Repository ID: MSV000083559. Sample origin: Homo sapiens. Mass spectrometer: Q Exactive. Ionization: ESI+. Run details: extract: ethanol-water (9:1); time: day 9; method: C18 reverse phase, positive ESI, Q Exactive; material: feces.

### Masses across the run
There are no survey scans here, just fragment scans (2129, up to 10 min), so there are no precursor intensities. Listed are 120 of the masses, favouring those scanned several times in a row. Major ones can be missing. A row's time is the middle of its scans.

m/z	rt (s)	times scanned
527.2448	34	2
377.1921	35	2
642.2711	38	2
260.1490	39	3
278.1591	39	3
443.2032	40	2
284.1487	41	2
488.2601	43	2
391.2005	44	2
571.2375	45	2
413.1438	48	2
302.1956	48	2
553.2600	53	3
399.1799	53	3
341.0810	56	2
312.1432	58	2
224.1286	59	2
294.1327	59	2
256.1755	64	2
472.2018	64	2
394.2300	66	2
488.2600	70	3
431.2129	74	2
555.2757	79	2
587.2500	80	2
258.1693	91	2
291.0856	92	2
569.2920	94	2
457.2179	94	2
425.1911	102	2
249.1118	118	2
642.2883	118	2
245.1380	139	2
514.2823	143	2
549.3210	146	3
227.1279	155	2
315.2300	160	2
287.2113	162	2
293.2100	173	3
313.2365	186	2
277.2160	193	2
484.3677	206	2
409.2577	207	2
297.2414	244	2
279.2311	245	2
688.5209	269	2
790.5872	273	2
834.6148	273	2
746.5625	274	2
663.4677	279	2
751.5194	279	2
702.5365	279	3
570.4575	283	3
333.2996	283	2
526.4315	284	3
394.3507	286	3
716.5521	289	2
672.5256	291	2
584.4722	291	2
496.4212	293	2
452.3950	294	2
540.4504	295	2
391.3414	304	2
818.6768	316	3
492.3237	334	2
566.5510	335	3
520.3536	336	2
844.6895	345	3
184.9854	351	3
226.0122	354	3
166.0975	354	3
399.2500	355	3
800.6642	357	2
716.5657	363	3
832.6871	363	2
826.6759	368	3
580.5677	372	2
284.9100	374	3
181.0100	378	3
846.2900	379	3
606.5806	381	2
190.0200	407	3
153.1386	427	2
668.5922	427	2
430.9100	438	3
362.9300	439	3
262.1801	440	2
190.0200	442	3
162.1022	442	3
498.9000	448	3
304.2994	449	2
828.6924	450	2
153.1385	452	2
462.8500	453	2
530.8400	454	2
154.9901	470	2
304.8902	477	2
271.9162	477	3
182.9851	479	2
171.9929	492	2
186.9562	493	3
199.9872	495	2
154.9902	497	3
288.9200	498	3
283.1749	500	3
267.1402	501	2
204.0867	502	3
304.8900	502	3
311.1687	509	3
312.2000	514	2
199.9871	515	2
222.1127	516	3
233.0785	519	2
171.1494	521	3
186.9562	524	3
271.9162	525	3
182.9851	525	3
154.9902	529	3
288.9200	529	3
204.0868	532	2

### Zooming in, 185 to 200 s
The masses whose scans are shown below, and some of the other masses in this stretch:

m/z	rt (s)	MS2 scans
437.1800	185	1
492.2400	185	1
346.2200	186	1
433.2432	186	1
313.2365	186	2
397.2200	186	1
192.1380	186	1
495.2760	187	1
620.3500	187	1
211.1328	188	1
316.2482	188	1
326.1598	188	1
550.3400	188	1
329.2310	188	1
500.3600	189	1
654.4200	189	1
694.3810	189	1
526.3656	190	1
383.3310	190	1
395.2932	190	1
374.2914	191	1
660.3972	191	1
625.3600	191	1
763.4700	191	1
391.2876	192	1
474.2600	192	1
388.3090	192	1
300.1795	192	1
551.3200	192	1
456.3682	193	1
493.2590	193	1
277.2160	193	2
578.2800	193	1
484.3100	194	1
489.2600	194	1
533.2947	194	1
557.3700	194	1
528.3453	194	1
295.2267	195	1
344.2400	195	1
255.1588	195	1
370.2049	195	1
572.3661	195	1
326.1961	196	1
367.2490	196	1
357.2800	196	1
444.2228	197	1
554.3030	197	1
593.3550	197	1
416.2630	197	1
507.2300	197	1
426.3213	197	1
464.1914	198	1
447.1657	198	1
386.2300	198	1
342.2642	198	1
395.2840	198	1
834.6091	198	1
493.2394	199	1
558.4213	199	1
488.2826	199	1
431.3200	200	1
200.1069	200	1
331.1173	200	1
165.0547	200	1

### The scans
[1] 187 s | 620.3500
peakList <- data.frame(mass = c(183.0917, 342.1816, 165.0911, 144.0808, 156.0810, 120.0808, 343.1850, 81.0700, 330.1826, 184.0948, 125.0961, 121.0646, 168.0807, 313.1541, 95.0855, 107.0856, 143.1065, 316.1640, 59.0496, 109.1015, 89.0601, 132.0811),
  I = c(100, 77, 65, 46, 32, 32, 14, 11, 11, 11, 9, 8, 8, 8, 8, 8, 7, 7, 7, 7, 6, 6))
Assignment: Fragments with one fitting formula: 156.0810 C11H10N+, 144.0808 C10H10N+, 132.0811 C9H10N+, 120.0808 C8H10N+, 109.1015 C8H13+, 107.0856 C8H11+, 95.0855 C7H11+, 89.0601 C4H9O2+, 81.0700 C6H9+, 59.0496 C3H7O+.

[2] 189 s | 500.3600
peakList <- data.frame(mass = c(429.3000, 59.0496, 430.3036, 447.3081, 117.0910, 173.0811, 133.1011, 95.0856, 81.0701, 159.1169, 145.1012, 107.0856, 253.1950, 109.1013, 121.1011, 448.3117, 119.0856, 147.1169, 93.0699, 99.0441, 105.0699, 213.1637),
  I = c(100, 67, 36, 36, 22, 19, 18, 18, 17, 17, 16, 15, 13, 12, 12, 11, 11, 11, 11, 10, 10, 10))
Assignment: Ion C27H50NO7+, likely [M+NH4]+ of C27H46O7; structure open. (p = 0.83). Class: Steroids and steroid derivatives. This scan alone may not settle the call.
Peaks:
  59.0496 = C3H7O+
  81.0701 = C6H9+
  93.0699 = C7H9+
  95.0856 = C7H11+
  99.0441 = C5H7O2+
  105.0699 = C8H9+
  107.0856 = C8H11+
  109.1013 = C8H13+
  117.0910 = C6H13O2+
  119.0856 = C9H11+
  121.1011 = C9H13+
  133.1011 = C10H13+
  145.1012 = C11H13+
  147.1169 = C11H15+
  159.1169 = C12H15+
  173.0811 = C8H13O4+
  213.1637 = C16H21+
  253.1950 = C19H25+
  429.3000 = C27H41O4+
  447.3081 = C27H43O5+

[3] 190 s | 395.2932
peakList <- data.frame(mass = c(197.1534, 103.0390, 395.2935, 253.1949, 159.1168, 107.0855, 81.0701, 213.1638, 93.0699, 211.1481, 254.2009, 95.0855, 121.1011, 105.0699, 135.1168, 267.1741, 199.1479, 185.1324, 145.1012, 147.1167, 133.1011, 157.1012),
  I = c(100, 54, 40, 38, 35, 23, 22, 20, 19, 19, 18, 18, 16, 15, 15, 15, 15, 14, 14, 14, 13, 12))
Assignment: Tentative composition C27H39O2+. (p = 0.80).
Peaks:
  81.0701 = C6H9+
  93.0699 = C7H9+
  95.0855 = C7H11+
  105.0699 = C8H9+
  107.0855 = C8H11+
  121.1011 = C9H13+
  133.1011 = C10H13+
  135.1168 = C10H15+
  145.1012 = C11H13+
  147.1167 = C11H15+
  157.1012 = C12H13+
  159.1168 = C12H15+
  185.1324 = C14H17+
  197.1534 = C12H21O2+
  199.1479 = C15H19+
  211.1481 = C16H19+
  213.1638 = C16H21+
  253.1949 = C19H25+
  267.1741 = C19H23O+
  395.2935 = C27H39O2+ (precursor)

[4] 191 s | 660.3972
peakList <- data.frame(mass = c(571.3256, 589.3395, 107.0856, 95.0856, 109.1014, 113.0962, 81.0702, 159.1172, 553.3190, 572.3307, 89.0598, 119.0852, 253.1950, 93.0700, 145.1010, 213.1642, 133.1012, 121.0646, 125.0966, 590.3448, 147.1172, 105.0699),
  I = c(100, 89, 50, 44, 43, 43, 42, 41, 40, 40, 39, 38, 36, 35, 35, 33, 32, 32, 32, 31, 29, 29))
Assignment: Tentative composition C33H58NO12+. This scan alone may not settle the call. (p = 0.63).
Peaks:
  81.0702 = C6H9+
  89.0598 = C4H9O2+
  93.0700 = C7H9+
  95.0856 = C7H11+
  105.0699 = C8H9+
  107.0856 = C8H11+
  109.1014 = C8H13+
  113.0962 = C7H13O+
  119.0852 = C9H11+
  121.0646 = C8H9O+
  125.0966 = C8H13O+
  133.1012 = C10H13+
  145.1010 = C11H13+
  147.1172 = C11H15+
  159.1172 = C12H15+
  213.1642 = C16H21+
  253.1950 = C19H25+
  553.3190 = C26H49O12+
  571.3256 = C33H47O8+
  589.3395 = C33H49O9+

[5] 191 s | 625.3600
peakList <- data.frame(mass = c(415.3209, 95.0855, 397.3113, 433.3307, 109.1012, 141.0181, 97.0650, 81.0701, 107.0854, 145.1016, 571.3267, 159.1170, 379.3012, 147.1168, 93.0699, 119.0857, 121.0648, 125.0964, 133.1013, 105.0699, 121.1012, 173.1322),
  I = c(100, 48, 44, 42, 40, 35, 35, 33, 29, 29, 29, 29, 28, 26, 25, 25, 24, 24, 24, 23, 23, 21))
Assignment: Losses from the precursor: 3 H2O to 571.3267. Fragments with one fitting formula: 173.1322 C13H17+, 159.1170 C12H15+, 147.1168 C11H15+, 145.1016 C11H13+, 133.1013 C10H13+, 125.0964 C8H13O+, 121.1012 C9H13+, 119.0857 C9H11+, 109.1012 C8H13+, 107.0854 C8H11+, 105.0699 C8H9+, 95.0855 C7H11+, 93.0699 C7H9+, 81.0701 C6H9+. Ranked ion formulas (unconfirmed): C33H53O11+ 0.14.

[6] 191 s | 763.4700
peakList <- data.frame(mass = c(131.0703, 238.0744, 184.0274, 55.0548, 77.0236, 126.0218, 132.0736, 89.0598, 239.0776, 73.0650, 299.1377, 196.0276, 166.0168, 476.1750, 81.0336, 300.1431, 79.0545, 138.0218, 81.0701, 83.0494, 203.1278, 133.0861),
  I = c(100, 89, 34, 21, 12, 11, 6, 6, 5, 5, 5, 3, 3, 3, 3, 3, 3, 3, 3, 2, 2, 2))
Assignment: Fragments with one fitting formula: 89.0598 C4H9O2+, 77.0236 C2H5O3+, 55.0548 C4H7+.

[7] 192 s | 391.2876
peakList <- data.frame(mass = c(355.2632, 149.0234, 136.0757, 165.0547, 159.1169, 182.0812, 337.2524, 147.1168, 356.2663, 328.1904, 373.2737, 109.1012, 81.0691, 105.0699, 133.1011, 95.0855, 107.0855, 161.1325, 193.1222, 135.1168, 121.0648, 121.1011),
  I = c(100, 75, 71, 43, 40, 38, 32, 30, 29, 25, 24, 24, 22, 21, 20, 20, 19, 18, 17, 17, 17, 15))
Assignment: Fragments with one fitting formula: 161.1325 C12H17+, 159.1169 C12H15+, 147.1168 C11H15+, 135.1168 C10H15+, 133.1011 C10H13+, 121.1011 C9H13+, 109.1012 C8H13+, 107.0855 C8H11+, 105.0699 C8H9+, 95.0855 C7H11+, 81.0691 C6H9+.

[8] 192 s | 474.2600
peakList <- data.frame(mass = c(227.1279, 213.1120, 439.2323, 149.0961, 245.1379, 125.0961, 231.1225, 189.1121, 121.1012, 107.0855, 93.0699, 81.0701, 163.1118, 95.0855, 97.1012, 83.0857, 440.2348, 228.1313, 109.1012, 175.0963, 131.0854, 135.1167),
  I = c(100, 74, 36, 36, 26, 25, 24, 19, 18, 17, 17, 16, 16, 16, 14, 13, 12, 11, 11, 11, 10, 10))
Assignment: Fragments with one fitting formula: 135.1167 C10H15+, 131.0854 C10H11+, 121.1012 C9H13+, 109.1012 C8H13+, 107.0855 C8H11+, 97.1012 C7H13+, 95.0855 C7H11+, 93.0699 C7H9+, 83.0857 C6H11+, 81.0701 C6H9+.

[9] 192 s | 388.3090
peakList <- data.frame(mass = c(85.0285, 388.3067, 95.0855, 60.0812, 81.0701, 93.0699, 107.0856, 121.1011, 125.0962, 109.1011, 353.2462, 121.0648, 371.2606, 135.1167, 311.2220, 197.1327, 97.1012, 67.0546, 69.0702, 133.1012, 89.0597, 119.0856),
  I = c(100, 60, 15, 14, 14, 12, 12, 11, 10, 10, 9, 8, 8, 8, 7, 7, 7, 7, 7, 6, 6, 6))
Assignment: Tentative composition C21H42NO5+. (p = 0.72).
Peaks:
  60.0812 = C3H10N+
  67.0546 = C5H7+
  69.0702 = C5H9+
  81.0701 = C6H9+
  85.0285 = C4H5O2+
  93.0699 = C7H9+
  95.0855 = C7H11+
  97.1012 = C7H13+
  107.0856 = C8H11+
  109.1011 = C8H13+
  119.0856 = C9H11+
  121.0648 = C8H9O+
  121.1011 = C9H13+
  125.0962 = C8H13O+
  133.1012 = C10H13+
  135.1167 = C10H15+
  197.1327 = C15H17+
  311.2220 = C18H31O4+
  388.3067 = C21H42NO5+ (precursor)

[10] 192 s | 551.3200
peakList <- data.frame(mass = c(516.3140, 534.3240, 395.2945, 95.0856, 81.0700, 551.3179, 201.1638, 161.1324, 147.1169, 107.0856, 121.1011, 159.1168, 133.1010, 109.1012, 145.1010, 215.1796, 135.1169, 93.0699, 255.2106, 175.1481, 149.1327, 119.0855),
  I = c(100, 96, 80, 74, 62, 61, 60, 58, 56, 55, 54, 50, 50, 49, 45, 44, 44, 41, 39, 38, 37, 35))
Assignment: Tentative composition C30H47O9+. This ion alone may not settle the call. (p = 0.51).
Peaks:
  81.0700 = C6H9+
  93.0699 = C7H9+
  95.0856 = C7H11+
  107.0856 = C8H11+
  109.1012 = C8H13+
  119.0855 = C9H11+
  121.1011 = C9H13+
  133.1010 = C10H13+
  135.1169 = C10H15+
  145.1010 = C11H13+
  147.1169 = C11H15+
  149.1327 = C11H17+
  159.1168 = C12H15+
  161.1324 = C12H17+
  175.1481 = C13H19+
  201.1638 = C15H21+
  215.1796 = C16H23+
  255.2106 = C19H27+
  395.2945 = C27H39O2+
  551.3179 = C30H47O9+ (precursor)

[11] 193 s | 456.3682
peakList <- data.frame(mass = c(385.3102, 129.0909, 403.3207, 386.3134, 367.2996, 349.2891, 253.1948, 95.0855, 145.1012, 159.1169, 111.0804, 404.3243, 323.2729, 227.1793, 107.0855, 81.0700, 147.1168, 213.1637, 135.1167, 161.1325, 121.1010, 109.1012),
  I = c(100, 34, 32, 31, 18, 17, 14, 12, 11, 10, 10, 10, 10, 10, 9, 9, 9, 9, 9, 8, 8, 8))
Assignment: [M+NH4]+ of C26H46O5; a weak lead is CC(O)C(O)CCC(C)C1CCC2C3C(O)CC4CC(O)CCC4(C)C3CC(O)C12C or something close to it. (p = 0.52). Class: Steroids and steroid derivatives.
Peaks:
  81.0700 = C6H9+
  95.0855 = C7H11+
  107.0855 = C8H11+
  109.1012 = C8H13+
  111.0804 = C7H11O+
  121.1010 = C9H13+
  129.0909 = C7H13O2+
  135.1167 = C10H15+
  145.1012 = C11H13+
  147.1168 = C11H15+
  159.1169 = C12H15+
  161.1325 = C12H17+
  213.1637 = C16H21+
  227.1793 = C17H23+
  323.2729 = C24H35+
  367.2996 = C26H39O+
  385.3102 = C26H41O2+
  403.3207 = C26H43O3+
Ranked candidates for C26H46O5 [M+NH4]+:
  CC(O)C(O)CCC(C)C1CCC2C3C(O)CC4CC(O)CCC4(C)C3CC(O)C12C, p=0.22
  CC(CCC(O)CCO)C1CCC2C3C(O)CC4CC(O)CCC4(C)C3CC(O)C12C, p=0.13
  something else, p=0.65

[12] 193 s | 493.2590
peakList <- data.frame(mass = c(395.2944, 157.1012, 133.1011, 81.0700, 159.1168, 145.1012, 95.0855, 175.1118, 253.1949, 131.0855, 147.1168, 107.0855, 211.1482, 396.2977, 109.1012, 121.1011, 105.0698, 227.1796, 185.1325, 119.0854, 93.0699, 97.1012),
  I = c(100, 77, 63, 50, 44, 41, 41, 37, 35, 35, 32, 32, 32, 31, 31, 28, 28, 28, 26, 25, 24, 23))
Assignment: Fragments with one fitting formula: 159.1168 C12H15+, 157.1012 C12H13+, 147.1168 C11H15+, 145.1012 C11H13+, 133.1011 C10H13+, 131.0855 C10H11+, 121.1011 C9H13+, 119.0854 C9H11+, 109.1012 C8H13+, 107.0855 C8H11+, 105.0698 C8H9+, 97.1012 C7H13+, 95.0855 C7H11+, 93.0699 C7H9+, 81.0700 C6H9+.

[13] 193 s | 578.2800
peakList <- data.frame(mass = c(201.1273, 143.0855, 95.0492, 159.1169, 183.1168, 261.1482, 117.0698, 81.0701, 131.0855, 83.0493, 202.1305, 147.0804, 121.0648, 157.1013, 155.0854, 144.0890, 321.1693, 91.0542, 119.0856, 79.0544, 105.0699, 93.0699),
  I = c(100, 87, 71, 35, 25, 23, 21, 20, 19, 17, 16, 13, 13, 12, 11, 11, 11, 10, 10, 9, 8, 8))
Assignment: Ion C26H44NO13+, likely [M+NH4]+ of C26H40O13; structure open. (p = 0.88).
Peaks:
  79.0544 = C6H7+
  81.0701 = C6H9+
  83.0493 = C5H7O+
  91.0542 = C7H7+
  93.0699 = C7H9+
  95.0492 = C6H7O+
  105.0699 = C8H9+
  117.0698 = C9H9+
  119.0856 = C9H11+
  121.0648 = C8H9O+
  131.0855 = C10H11+
  143.0855 = C11H11+
  147.0804 = C10H11O+
  155.0854 = C12H11+
  157.1013 = C12H13+
  159.1169 = C12H15+
  183.1168 = C14H15+
  201.1273 = C14H17O+
  261.1482 = C16H21O3+
  321.1693 = C18H25O5+

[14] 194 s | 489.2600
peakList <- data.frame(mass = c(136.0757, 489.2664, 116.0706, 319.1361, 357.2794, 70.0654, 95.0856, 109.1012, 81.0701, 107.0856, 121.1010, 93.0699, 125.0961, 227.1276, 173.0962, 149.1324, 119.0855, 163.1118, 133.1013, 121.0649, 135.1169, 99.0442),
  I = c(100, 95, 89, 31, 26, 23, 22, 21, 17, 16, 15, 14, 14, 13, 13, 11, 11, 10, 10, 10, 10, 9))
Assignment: Fragments with one fitting formula: 149.1324 C11H17+, 135.1169 C10H15+, 133.1013 C10H13+, 121.1010 C9H13+, 119.0855 C9H11+, 116.0706 C5H10NO2+, 109.1012 C8H13+, 107.0856 C8H11+, 95.0856 C7H11+, 93.0699 C7H9+, 81.0701 C6H9+, 70.0654 C4H8N+. Ranked ion formulas (unconfirmed): C26H37N2O7+ 0.20.

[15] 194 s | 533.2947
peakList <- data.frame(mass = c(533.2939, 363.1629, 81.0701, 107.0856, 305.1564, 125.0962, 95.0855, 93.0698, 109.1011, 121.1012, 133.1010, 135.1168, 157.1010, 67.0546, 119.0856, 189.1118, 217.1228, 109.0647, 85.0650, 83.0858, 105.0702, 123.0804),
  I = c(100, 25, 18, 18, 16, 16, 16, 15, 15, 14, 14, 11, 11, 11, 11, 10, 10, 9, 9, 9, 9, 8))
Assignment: Tentative composition C24H46NaO11+. This ion alone may not settle the call. (p = 0.71).
Peaks:
  67.0546 = C5H7+
  81.0701 = C6H9+
  83.0858 = C6H11+
  85.0650 = C5H9O+
  93.0698 = C7H9+
  95.0855 = C7H11+
  105.0702 = C8H9+
  107.0856 = C8H11+
  109.0647 = C7H9O+
  109.1011 = C8H13+
  119.0856 = C9H11+
  121.1012 = C9H13+
  123.0804 = C8H11O+
  125.0962 = C8H13O+
  133.1010 = C10H13+
  135.1168 = C10H15+
  157.1010 = C12H13+
  189.1118 = C9H17O4+
  217.1228 = C14H17O2+
  305.1564 = C12H26NaO7+
  533.2939 = C24H46NaO11+ (precursor)

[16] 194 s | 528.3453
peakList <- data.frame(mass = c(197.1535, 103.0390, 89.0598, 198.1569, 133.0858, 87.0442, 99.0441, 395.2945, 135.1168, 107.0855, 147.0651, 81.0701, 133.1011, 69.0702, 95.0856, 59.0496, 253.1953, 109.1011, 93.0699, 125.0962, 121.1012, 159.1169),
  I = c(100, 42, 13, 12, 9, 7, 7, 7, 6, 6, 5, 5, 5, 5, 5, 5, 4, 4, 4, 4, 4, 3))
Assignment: Ranked ion formulas (unconfirmed): C28H51NO6P+ 0.75. The first would be C28H50NO6P as [M+H]+. If C28H51NO6P+: assigned ions: 197.1535 C12H21O2+, 135.1168 C10H15+, 133.1011 C10H13+, 107.0855 C8H11+, 103.0390 C4H7O3+, 99.0441 C5H7O2+, 95.0856 C7H11+, 87.0442 C4H7O2+, 81.0701 C6H9+, 69.0702 C5H9+, 59.0496 C3H7O+.

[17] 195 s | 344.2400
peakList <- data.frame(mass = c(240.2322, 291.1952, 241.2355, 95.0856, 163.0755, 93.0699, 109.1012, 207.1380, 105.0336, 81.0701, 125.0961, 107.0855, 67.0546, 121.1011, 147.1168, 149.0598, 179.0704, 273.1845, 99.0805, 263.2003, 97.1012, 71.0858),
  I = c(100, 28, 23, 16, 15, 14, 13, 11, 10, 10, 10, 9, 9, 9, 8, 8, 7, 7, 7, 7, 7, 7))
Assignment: Fragments with one fitting formula: 147.1168 C11H15+, 121.1011 C9H13+, 109.1012 C8H13+, 107.0855 C8H11+, 97.1012 C7H13+, 95.0856 C7H11+, 93.0699 C7H9+, 81.0701 C6H9+, 71.0858 C5H11+, 67.0546 C5H7+.

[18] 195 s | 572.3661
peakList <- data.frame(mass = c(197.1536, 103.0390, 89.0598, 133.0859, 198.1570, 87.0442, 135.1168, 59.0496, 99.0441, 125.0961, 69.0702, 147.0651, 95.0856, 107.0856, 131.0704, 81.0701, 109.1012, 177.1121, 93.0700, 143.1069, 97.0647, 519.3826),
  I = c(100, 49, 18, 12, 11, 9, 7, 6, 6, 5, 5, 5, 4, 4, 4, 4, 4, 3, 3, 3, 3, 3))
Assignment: Ion C26H54NO12+, likely [M+NH4]+ of C26H50O12; structure open. This scan alone may not settle the call. (p = 0.90).
Peaks:
  59.0496 = C3H7O+
  69.0702 = C5H9+
  81.0701 = C6H9+
  87.0442 = C4H7O2+
  89.0598 = C4H9O2+
  95.0856 = C7H11+
  99.0441 = C5H7O2+
  103.0390 = C4H7O3+
  107.0856 = C8H11+
  125.0961 = C8H13O+
  131.0704 = C6H11O3+
  133.0859 = C6H13O3+
  135.1168 = C10H15+
  147.0651 = C6H11O4+
  197.1536 = C12H21O2+

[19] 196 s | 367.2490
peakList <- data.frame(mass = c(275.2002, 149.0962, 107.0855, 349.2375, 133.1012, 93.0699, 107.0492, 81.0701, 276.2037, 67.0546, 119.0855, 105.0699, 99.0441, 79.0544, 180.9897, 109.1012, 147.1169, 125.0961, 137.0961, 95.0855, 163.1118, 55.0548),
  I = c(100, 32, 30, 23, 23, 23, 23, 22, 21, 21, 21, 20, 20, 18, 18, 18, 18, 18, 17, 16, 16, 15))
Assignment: Tentatively the lipid MG 18:4;O (C21H34O5, [M+H]+). (p = 0.68).
Peaks:
  55.0548 = C4H7+
  67.0546 = C5H7+
  79.0544 = C6H7+
  81.0701 = C6H9+
  93.0699 = C7H9+
  95.0855 = C7H11+
  99.0441 = C5H7O2+
  105.0699 = C8H9+
  107.0492 = C7H7O+
  107.0855 = C8H11+
  109.1012 = C8H13+
  119.0855 = C9H11+
  125.0961 = C8H13O+
  133.1012 = C10H13+
  137.0961 = C9H13O+
  147.1169 = C11H15+
  149.0962 = C10H13O+
  163.1118 = C11H15O+
  275.2002 = C18H27O2+
  349.2375 = C21H33O4+

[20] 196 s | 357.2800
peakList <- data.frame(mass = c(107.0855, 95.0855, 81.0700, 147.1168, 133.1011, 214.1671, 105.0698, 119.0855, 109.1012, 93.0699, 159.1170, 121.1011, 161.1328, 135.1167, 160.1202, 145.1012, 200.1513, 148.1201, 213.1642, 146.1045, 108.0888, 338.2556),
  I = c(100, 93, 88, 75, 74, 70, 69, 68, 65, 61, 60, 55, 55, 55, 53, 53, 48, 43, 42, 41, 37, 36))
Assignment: Tentative composition C24H37O2+. (p = 0.84).
Peaks:
  81.0700 = C6H9+
  93.0699 = C7H9+
  95.0855 = C7H11+
  105.0698 = C8H9+
  107.0855 = C8H11+
  109.1012 = C8H13+
  119.0855 = C9H11+
  121.1011 = C9H13+
  133.1011 = C10H13+
  135.1167 = C10H15+
  145.1012 = C11H13+
  147.1168 = C11H15+
  159.1170 = C12H15+
  161.1328 = C12H17+
  213.1642 = C16H21+

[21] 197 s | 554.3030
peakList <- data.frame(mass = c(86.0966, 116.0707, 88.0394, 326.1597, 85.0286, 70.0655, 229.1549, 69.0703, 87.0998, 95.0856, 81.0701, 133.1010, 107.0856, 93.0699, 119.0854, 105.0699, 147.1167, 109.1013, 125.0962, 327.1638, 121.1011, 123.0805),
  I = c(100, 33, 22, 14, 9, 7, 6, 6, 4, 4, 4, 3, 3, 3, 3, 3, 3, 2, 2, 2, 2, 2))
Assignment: Fragments with one fitting formula: 116.0707 C5H10NO2+, 88.0394 C3H6NO2+, 86.0966 C5H12N+, 85.0286 C4H5O2+, 70.0655 C4H8N+, 69.0703 C5H9+.

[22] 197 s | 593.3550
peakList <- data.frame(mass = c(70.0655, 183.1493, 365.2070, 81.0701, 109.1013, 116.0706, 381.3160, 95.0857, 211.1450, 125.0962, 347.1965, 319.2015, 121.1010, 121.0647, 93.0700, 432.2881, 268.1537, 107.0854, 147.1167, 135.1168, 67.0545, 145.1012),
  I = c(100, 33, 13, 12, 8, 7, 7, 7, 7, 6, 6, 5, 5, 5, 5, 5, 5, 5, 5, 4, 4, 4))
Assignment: Ion C30H49N4O8+, likely [M+H]+ of C30H48N4O8; structure open. (p = 0.83).
Peaks:
  67.0545 = C5H7+
  70.0655 = C4H8N+
  81.0701 = C6H9+
  93.0700 = C7H9+
  95.0857 = C7H11+
  107.0854 = C8H11+
  109.1013 = C8H13+
  116.0706 = C5H10NO2+
  121.0647 = C8H9O+
  121.1010 = C9H13+
  125.0962 = C8H13O+
  135.1168 = C10H15+
  145.1012 = C11H13+
  147.1167 = C11H15+
  183.1493 = C10H19N2O+
  211.1450 = C11H19N2O2+
  268.1537 = C14H22NO4+
  319.2015 = C18H27N2O3+
  347.1965 = C19H27N2O4+
  365.2070 = C19H29N2O5+
  381.3160 = C27H41O+

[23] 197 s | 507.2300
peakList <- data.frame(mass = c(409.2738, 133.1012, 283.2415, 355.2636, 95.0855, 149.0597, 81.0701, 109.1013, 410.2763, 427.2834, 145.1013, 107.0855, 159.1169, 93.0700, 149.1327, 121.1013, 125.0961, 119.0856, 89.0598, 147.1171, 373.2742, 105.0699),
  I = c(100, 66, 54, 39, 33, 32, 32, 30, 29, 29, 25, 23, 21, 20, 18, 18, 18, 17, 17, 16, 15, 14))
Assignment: Fragments with one fitting formula: 159.1169 C12H15+, 149.1327 C11H17+, 147.1171 C11H15+, 145.1013 C11H13+, 133.1012 C10H13+, 121.1013 C9H13+, 119.0856 C9H11+, 109.1013 C8H13+, 107.0855 C8H11+, 105.0699 C8H9+, 95.0855 C7H11+, 93.0700 C7H9+, 89.0598 C4H9O2+, 81.0701 C6H9+.

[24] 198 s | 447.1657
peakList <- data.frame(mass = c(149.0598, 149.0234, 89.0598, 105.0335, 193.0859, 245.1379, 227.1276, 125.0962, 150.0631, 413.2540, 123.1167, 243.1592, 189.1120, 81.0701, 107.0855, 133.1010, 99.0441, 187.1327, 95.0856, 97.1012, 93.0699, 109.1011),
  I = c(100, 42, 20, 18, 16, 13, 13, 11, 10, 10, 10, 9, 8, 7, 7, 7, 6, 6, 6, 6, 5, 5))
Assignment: Tentative composition C23H27O9+. (p = 0.60).
Peaks:
  81.0701 = C6H9+
  89.0598 = C4H9O2+
  93.0699 = C7H9+
  95.0856 = C7H11+
  97.1012 = C7H13+
  99.0441 = C5H7O2+
  105.0335 = C7H5O+
  107.0855 = C8H11+
  109.1011 = C8H13+
  123.1167 = C9H15+
  125.0962 = C8H13O+
  133.1010 = C10H13+
  149.0234 = C8H5O3+
  149.0598 = C9H9O2+
  187.1327 = C10H19O3+
  189.1120 = C9H17O4+
  193.0859 = C11H13O3+
  227.1276 = C12H19O4+
  245.1379 = C12H21O5+

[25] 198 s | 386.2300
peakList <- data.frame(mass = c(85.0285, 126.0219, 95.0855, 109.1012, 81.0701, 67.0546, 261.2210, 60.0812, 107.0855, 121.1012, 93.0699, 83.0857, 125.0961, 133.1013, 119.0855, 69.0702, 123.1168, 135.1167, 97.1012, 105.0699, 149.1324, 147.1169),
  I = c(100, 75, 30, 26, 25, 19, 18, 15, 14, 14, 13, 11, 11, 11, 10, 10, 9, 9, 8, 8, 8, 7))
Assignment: Fragments with one fitting formula: 149.1324 C11H17+, 147.1169 C11H15+, 135.1167 C10H15+, 133.1013 C10H13+, 123.1168 C9H15+, 121.1012 C9H13+, 119.0855 C9H11+, 109.1012 C8H13+, 107.0855 C8H11+, 105.0699 C8H9+, 97.1012 C7H13+, 95.0855 C7H11+, 93.0699 C7H9+, 85.0285 C4H5O2+, 83.0857 C6H11+, 81.0701 C6H9+, 69.0702 C5H9+, 67.0546 C5H7+, 60.0812 C3H10N+.

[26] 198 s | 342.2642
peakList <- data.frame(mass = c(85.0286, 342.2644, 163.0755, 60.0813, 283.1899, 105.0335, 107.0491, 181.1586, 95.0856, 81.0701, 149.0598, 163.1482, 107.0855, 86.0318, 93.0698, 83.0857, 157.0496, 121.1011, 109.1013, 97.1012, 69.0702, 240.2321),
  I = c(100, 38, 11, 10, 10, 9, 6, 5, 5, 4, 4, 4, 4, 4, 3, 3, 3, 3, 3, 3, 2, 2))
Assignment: [M+H]+ of CAR 12:1, C19H35NO4 (rule-based lipid annotation).
Peaks:
  60.0813 = C3H10N+
  81.0701 = C6H9+
  85.0286 = C4H5O2+
  95.0856 = C7H11+
  105.0335 = C7H5O+
  107.0491 = C7H7O+
  149.0598 = C9H9O2+
  163.0755 = C10H11O2+
  163.1482 = C12H19+
  181.1586 = C12H21O+
  283.1899 = C16H27O4+
  342.2644 = C19H36NO4+ (precursor)

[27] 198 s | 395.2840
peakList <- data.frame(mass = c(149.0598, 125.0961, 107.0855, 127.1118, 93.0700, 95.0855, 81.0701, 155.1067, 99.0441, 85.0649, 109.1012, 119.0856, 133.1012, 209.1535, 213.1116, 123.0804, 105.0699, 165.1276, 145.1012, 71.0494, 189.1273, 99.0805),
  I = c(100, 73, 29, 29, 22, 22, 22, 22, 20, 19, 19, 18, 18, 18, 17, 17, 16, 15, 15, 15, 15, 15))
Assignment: Fragments with one fitting formula: 145.1012 C11H13+, 133.1012 C10H13+, 119.0856 C9H11+, 109.1012 C8H13+, 107.0855 C8H11+, 105.0699 C8H9+, 95.0855 C7H11+, 93.0700 C7H9+, 81.0701 C6H9+, 71.0494 C4H7O+. Ranked ion formulas (unconfirmed): C20H43O5S+ 0.15.

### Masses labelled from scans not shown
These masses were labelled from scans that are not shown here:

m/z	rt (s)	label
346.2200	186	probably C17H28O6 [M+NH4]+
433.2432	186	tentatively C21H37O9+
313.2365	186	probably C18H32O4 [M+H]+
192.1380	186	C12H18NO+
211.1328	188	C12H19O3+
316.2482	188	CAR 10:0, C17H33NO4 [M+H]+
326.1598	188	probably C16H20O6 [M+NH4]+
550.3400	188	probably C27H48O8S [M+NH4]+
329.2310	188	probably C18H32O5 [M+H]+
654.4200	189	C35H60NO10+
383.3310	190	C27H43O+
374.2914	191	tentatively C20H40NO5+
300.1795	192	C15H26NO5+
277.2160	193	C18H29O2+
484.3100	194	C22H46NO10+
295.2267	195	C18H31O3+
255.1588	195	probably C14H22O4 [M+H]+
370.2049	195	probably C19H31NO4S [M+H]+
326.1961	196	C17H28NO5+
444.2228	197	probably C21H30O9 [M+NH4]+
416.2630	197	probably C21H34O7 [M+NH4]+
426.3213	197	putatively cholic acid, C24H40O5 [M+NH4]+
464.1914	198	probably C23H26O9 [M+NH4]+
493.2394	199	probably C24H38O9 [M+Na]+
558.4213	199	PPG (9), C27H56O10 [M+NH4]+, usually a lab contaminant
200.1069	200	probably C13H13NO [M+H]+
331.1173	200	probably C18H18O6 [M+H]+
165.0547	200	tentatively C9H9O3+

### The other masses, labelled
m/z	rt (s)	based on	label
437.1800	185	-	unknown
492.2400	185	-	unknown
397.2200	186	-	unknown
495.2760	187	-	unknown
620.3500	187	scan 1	unknown
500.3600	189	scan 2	probably C27H46O7 [M+NH4]+
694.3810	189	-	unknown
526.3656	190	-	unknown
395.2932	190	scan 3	tentatively C27H39O2+
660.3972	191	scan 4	tentatively C33H58NO12+
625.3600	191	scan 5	unknown
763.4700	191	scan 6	unknown
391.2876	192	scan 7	unknown
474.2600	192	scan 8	unknown
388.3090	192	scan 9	tentatively C21H42NO5+
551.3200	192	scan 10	tentatively C30H47O9+
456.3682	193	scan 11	tentatively CC(O)C(O)CCC(C)C1CCC2C3C(O)CC4CC(O)CCC4(C)C3CC(O)C12C or an isomer, C26H46O5 [M+NH4]+
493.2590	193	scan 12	unknown
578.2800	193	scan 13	probably C26H40O13 [M+NH4]+
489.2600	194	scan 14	unknown
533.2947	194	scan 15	tentatively C24H46NaO11+
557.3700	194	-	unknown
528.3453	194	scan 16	unknown
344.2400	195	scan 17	unknown
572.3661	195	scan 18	probably C26H50O12 [M+NH4]+
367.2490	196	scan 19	tentatively MG 18:4;O, C21H34O5 [M+H]+
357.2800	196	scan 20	tentatively C24H37O2+
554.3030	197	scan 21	unknown
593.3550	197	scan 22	probably C30H48N4O8 [M+H]+
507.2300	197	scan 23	unknown
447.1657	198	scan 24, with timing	probably [M+H]+ of the molecule that gives 464.1914 (C23H26O9)
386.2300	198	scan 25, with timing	probably [M+2Na-H]+ of the molecule that gives 342.2642 (CAR 12:1)
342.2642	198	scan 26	CAR 12:1, C19H35NO4 [M+H]+
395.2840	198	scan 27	unknown
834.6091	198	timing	probably [2M+NH4]+ of the molecule that gives 426.3213 (putatively cholic acid)
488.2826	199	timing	probably [M+NH4]+ of the molecule that gives 493.2394 (C24H38O9)
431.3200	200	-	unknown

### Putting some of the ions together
- At 197 s, 2 masses probably come from one molecule, putatively cholic acid (C24H40O5): 426.3213 [M+NH4]+ and 834.6091 [2M+NH4]+.
- At 198 s, 2 masses probably come from one molecule, C23H26O9: 464.1914 [M+NH4]+ and 447.1657 [M+H]+.
- At 198 s, 2 masses probably come from one molecule, CAR 12:1 (C19H35NO4): 342.2642 [M+H]+ and 386.2300 [M+2Na-H]+.
- At 199 s, 2 masses probably come from one molecule, C24H38O9: 493.2394 [M+Na]+ and 488.2826 [M+NH4]+.